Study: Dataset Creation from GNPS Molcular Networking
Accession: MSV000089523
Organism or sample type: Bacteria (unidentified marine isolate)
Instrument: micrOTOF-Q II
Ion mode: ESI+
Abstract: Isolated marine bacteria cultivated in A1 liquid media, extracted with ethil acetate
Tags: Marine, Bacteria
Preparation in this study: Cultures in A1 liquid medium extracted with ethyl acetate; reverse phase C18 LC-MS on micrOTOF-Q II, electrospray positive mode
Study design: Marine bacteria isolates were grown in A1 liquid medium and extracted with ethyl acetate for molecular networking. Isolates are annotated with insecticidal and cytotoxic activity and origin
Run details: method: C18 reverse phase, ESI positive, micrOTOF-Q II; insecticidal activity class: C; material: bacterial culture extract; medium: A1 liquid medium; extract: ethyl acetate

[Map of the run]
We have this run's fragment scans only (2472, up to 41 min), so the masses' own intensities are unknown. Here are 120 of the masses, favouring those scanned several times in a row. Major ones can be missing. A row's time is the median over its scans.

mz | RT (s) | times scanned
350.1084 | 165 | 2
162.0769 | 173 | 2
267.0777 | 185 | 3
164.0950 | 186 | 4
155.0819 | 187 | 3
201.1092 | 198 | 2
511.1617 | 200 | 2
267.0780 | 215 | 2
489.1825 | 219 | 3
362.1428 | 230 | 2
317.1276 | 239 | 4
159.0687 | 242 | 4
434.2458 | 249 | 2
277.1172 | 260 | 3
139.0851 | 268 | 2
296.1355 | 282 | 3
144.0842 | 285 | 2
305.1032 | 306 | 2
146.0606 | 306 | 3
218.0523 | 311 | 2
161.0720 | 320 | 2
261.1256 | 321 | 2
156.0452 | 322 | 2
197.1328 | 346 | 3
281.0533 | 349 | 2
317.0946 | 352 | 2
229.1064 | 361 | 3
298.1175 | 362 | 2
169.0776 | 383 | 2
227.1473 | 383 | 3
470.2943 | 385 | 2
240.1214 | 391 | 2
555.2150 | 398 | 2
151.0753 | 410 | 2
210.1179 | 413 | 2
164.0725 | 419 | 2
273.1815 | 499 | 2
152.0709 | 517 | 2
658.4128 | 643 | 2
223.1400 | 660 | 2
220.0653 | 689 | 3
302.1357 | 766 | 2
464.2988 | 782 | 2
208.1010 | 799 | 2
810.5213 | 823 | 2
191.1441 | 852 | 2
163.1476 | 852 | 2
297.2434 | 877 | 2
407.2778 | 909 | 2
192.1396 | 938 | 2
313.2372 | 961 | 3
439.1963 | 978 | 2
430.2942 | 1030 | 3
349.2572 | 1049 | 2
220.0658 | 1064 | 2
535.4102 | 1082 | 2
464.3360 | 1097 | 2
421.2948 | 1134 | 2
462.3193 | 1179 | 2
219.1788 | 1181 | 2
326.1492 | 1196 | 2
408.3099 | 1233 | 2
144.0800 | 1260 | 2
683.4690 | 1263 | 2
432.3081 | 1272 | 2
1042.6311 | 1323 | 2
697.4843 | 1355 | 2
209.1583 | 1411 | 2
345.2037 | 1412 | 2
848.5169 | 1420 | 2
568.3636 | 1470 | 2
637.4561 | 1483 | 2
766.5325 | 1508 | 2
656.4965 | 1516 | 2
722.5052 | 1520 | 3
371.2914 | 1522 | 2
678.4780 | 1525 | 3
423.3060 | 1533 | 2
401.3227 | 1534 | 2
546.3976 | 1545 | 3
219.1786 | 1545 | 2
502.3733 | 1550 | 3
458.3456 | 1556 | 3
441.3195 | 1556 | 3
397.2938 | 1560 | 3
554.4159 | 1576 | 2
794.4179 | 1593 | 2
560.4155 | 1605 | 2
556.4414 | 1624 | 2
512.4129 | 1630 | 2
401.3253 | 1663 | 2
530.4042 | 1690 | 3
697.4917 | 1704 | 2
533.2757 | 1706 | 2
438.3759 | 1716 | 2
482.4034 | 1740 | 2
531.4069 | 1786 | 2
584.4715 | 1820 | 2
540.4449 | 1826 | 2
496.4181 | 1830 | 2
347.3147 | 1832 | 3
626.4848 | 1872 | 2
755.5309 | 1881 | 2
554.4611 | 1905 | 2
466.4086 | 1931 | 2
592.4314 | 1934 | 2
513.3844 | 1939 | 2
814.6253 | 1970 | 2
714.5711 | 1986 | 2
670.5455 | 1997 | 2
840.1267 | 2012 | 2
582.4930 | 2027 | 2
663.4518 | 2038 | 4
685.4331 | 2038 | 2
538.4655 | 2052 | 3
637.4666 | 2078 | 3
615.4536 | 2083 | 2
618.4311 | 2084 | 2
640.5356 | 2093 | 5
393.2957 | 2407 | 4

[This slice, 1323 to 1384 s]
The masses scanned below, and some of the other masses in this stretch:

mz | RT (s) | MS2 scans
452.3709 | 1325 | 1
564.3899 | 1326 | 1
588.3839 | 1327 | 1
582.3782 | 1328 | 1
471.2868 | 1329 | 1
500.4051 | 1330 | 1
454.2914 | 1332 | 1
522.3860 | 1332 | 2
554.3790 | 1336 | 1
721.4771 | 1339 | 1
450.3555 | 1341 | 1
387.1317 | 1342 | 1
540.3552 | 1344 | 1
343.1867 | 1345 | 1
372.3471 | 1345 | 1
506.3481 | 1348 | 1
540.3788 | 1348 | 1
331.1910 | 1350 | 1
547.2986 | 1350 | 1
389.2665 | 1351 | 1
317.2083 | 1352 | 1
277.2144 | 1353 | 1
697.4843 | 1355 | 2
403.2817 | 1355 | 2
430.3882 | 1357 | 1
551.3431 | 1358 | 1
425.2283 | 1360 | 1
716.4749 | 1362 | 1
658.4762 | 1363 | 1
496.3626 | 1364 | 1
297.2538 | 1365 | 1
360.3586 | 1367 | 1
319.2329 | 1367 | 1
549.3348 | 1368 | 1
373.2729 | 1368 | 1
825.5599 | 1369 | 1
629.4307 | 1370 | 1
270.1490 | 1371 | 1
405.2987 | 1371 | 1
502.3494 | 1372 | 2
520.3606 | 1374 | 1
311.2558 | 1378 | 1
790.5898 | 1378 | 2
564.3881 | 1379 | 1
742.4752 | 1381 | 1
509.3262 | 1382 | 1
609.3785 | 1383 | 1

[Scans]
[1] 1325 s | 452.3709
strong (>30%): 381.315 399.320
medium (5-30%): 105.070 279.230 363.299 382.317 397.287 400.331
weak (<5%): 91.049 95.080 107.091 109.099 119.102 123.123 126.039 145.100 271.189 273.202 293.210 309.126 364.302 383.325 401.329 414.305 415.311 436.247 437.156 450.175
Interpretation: Tentative composition C27H50NO4+. Confidence 0.66.
Assigned peaks: 105.070 = C8H9+ | 279.230 = C18H31O2+ | 363.299 = C27H39+ | 381.315 = C27H41O+ | 399.320 = C27H43O2+ loss of 2 H2O + NH3
Ranked candidates for C27H46O4 [M+NH4]+: 4% 7alpha,12alpha,24-trihydroxy-5beta-cholestan-3-one, CC(C)C(O)CCC(C)C1CCC2C3C(O)CC4CC(=O)CCC4(C)C3CC(O)C12C | 4% 5alpha-Cholest-25-ene-3alpha,7alpha,12alpha,26-tetrol, CC(=CO)CCCC(C)C1CCC2C3C(O)CC4CC(O)CCC4(C)C3CC(O)C12C | 3% 3alpha,12alpha,25-Trihydroxy-5beta-cholestan-7-one, CC(CCCC(C)(C)O)C1CCC2C3C(=O)CC4CC(O)CCC4(C)C3CC(O)C12C | 89% none of these

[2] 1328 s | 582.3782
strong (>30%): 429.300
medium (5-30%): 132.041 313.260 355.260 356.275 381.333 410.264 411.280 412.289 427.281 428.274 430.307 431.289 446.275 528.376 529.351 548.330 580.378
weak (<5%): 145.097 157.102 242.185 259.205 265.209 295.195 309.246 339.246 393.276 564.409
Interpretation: Candidate ion formulas, none certain: C28H57NO9P+, score 0.16. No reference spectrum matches.

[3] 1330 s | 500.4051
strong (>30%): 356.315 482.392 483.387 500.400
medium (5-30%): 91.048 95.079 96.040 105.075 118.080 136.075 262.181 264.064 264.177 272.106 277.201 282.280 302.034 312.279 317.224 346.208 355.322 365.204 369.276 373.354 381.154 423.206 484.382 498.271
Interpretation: Precursor loses H2O to 482.392. No confident formula. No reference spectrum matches.

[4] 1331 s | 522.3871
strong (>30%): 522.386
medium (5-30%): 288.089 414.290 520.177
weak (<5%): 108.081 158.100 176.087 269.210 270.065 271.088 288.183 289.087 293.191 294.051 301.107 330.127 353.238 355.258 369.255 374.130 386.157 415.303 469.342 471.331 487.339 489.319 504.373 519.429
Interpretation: Precursor loses H2O to 504.373. Low-mass fragments fit 108.081 C7H10N+. No confident formula. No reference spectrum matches.

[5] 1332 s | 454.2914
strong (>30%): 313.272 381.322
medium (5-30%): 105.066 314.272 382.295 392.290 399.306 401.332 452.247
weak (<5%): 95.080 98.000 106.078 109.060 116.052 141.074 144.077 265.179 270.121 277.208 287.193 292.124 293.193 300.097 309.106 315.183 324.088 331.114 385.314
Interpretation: Level 3: LPE 16:0 | C21H44NO7P | [M+H]+.
Assigned peaks: 313.272 = C19H37O3+ | 392.290 = C20H43NO4P+ loss of CH2O3

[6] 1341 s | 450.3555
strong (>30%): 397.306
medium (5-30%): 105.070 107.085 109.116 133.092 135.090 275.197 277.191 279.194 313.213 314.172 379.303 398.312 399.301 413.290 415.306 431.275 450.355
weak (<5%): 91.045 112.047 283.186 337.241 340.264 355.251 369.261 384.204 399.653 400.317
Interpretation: Candidate ion formulas, none certain: C27H48NO4+, score 0.49. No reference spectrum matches.

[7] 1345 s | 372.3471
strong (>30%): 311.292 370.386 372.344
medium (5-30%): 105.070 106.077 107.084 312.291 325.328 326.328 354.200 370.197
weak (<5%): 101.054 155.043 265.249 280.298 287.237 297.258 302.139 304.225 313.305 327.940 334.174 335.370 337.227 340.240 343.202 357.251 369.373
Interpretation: Tentative composition C22H46NO3+. Confidence 0.59.
Assigned peaks: 105.070 = C8H9+ | 107.084 = C8H11+ | 280.298 = C19H38N+ loss of C3H8O3 | 311.292 = C20H39O2+ loss of C2H7NO | 312.291 = C19H38NO2+ loss of C3H8O | 372.344 = C22H46NO3+ precursor
Ranked candidates for C22H45NO3 [M+H]+: 14% 2-(2-aminoethoxy)ethyl octadecanoate, CCCCCCCCCCCCCCCCCC(=O)OCCOCCN | 5% 2-(2-hydroxyethylamino)ethyl octadecanoate, CCCCCCCCCCCCCCCCCC(=O)OCCNCCO | 81% none of these

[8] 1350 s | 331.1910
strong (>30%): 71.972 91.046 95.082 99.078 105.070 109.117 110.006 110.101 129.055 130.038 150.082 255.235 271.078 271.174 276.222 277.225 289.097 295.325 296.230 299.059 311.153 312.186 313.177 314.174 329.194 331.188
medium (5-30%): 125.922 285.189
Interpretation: Tentative composition C20H27O4+. Much of the strong signal is not assigned to this ion.

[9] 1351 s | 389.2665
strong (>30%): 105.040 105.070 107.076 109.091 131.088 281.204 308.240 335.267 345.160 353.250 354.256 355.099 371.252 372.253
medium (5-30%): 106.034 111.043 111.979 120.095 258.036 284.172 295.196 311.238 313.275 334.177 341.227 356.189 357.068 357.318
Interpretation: Tentative composition C24H37O4+. Much of the strong signal is not assigned to this ion.

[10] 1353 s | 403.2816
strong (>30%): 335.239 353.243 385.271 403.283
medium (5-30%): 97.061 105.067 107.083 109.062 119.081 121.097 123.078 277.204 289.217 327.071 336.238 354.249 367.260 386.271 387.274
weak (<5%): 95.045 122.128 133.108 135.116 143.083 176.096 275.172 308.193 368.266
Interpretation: Precursor loses H2O to 385.271, 2 H2O to 367.260. Candidate ion formulas, none certain: C20H39N2O6+, score 0.25. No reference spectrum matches.

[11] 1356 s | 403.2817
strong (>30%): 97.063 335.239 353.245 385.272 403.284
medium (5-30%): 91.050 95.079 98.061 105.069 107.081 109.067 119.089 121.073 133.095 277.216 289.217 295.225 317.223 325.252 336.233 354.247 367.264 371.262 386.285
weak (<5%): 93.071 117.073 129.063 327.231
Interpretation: Precursor loses H2O to 385.272. Low-mass fragments fit 133.095 C5H13N2O2+, 93.071 C7H9+. Candidate ion formulas, none certain: C20H39N2O6+, score 0.39; C21H35N6O2+, score 0.10. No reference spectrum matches.

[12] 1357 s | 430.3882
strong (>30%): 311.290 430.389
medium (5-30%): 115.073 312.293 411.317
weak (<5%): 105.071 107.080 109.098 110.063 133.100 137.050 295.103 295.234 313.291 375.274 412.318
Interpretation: Tentative composition C25H52NO4+. Confidence 0.59.
Assigned peaks: 115.073 = C6H11O2+ | 311.290 = C20H39O2+ | 430.389 = C25H52NO4+ precursor

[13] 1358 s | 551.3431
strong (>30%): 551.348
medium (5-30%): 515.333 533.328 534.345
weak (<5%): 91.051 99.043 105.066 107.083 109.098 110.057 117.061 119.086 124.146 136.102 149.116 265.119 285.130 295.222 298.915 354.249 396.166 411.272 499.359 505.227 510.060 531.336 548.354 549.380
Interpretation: Precursor loses H2O to 533.328, HF to 531.336. Low-mass fragments fit 149.116 C7H17O3+. No confident formula. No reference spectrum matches.

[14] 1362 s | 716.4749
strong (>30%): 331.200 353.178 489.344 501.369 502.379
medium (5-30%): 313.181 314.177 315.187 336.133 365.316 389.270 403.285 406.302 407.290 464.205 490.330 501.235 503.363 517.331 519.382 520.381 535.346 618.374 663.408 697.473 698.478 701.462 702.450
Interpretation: Candidate ion formulas, none certain: C41H66NO9+, score 0.14. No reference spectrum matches.

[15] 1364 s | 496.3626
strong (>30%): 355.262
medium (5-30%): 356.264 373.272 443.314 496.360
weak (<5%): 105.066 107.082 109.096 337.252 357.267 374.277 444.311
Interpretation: Composition C28H50NO6+; not identified further. Much of the strong signal is not assigned to this ion.

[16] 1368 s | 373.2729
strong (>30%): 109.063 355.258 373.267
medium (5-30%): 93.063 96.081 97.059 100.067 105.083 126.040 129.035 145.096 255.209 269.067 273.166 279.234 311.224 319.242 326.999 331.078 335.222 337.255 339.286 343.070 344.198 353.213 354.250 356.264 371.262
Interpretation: Tentative composition C24H37O3+. Confidence 0.83.
Assigned peaks: 109.063 = C7H9O+ | 255.209 = C19H27+ | 279.234 = C18H31O2+ loss of C6H6O | 319.242 = C24H31+ loss of 3 H2O | 355.258 = C24H35O2+ loss of H2O

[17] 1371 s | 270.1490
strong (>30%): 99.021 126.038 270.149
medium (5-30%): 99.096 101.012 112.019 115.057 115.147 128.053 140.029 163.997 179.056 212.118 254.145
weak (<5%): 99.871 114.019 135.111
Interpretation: Low-mass fragments fit 115.147 C8H19+. Candidate ion formulas, none certain: C9H24N3O4S+, score 0.18. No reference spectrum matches.

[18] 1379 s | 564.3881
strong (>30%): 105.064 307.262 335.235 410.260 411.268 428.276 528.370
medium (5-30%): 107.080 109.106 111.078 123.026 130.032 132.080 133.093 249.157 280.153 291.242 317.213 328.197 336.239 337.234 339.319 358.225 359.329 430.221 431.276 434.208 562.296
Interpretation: Low-mass fragments fit 107.080 C3H11N2O2+, 105.064 C3H9N2O2+. No confident formula. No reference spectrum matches.

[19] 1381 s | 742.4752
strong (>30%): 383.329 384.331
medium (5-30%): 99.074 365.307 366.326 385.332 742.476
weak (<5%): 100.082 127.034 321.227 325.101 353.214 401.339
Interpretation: C39H68NO12+; most likely C39H64O12 as [M+NH4]+. No structure assigned. Confidence 0.79. Likely class: Steroids and steroid derivatives.
Assigned peaks: 383.329 = C27H43O+ | 742.476 = C39H68NO12+ precursor
Ranked candidates for C39H64O12 [M+NH4]+: 24% 1-Hydroxyvitamin D3 cellobioside, C=C1C(=CC=C2CCCC3(C)C2CCC3C(C)CCCC(C)C)CC(OC2OC(CO)C(OC3OC(CO)C(O)C(O)C3O)C(O)C2O)CC1O | 76% none of these

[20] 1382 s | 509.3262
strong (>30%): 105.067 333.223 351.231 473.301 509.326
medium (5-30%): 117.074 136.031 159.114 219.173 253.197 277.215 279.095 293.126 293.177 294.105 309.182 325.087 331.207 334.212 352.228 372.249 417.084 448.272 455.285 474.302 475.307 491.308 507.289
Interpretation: Precursor loses 2 H2O to 473.301. No confident formula. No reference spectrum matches.

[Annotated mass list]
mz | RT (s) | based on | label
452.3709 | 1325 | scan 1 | tentatively C27H50NO4+
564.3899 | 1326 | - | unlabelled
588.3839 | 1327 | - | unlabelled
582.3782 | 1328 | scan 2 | unlabelled
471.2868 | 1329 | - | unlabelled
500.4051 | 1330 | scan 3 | unlabelled
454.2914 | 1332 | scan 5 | LPE 16:0, C21H44NO7P [M+H]+
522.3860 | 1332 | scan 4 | unlabelled
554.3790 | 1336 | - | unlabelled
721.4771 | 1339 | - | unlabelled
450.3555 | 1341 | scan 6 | unlabelled
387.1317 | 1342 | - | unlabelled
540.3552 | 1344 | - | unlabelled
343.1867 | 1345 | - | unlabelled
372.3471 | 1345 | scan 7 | tentatively C22H46NO3+
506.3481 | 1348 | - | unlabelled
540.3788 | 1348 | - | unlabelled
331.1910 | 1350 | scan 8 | tentatively C20H27O4+ (the spectrum may be mixed)
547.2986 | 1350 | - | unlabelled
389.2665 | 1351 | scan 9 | tentatively C24H37O4+ (the spectrum may be mixed)
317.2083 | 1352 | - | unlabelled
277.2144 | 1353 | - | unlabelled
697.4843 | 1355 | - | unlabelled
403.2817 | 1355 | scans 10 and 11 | unlabelled
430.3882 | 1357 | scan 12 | tentatively C25H52NO4+
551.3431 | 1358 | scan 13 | unlabelled
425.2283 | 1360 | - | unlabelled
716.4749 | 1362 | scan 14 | unlabelled
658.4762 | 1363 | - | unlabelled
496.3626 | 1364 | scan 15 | probably C28H50NO6+ (the spectrum may be mixed)
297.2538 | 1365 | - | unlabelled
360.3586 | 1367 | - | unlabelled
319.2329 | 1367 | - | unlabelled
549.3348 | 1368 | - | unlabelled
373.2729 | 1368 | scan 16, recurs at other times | tentatively C24H37O3+ (perhaps background, or a peak's tail)
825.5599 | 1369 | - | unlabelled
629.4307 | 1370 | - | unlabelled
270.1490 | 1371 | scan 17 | unlabelled
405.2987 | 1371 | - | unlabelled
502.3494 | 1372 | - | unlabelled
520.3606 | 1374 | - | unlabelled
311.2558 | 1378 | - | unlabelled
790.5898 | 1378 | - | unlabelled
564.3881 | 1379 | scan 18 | unlabelled
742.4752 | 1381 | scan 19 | probably C39H64O12 [M+NH4]+
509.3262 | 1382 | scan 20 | unlabelled
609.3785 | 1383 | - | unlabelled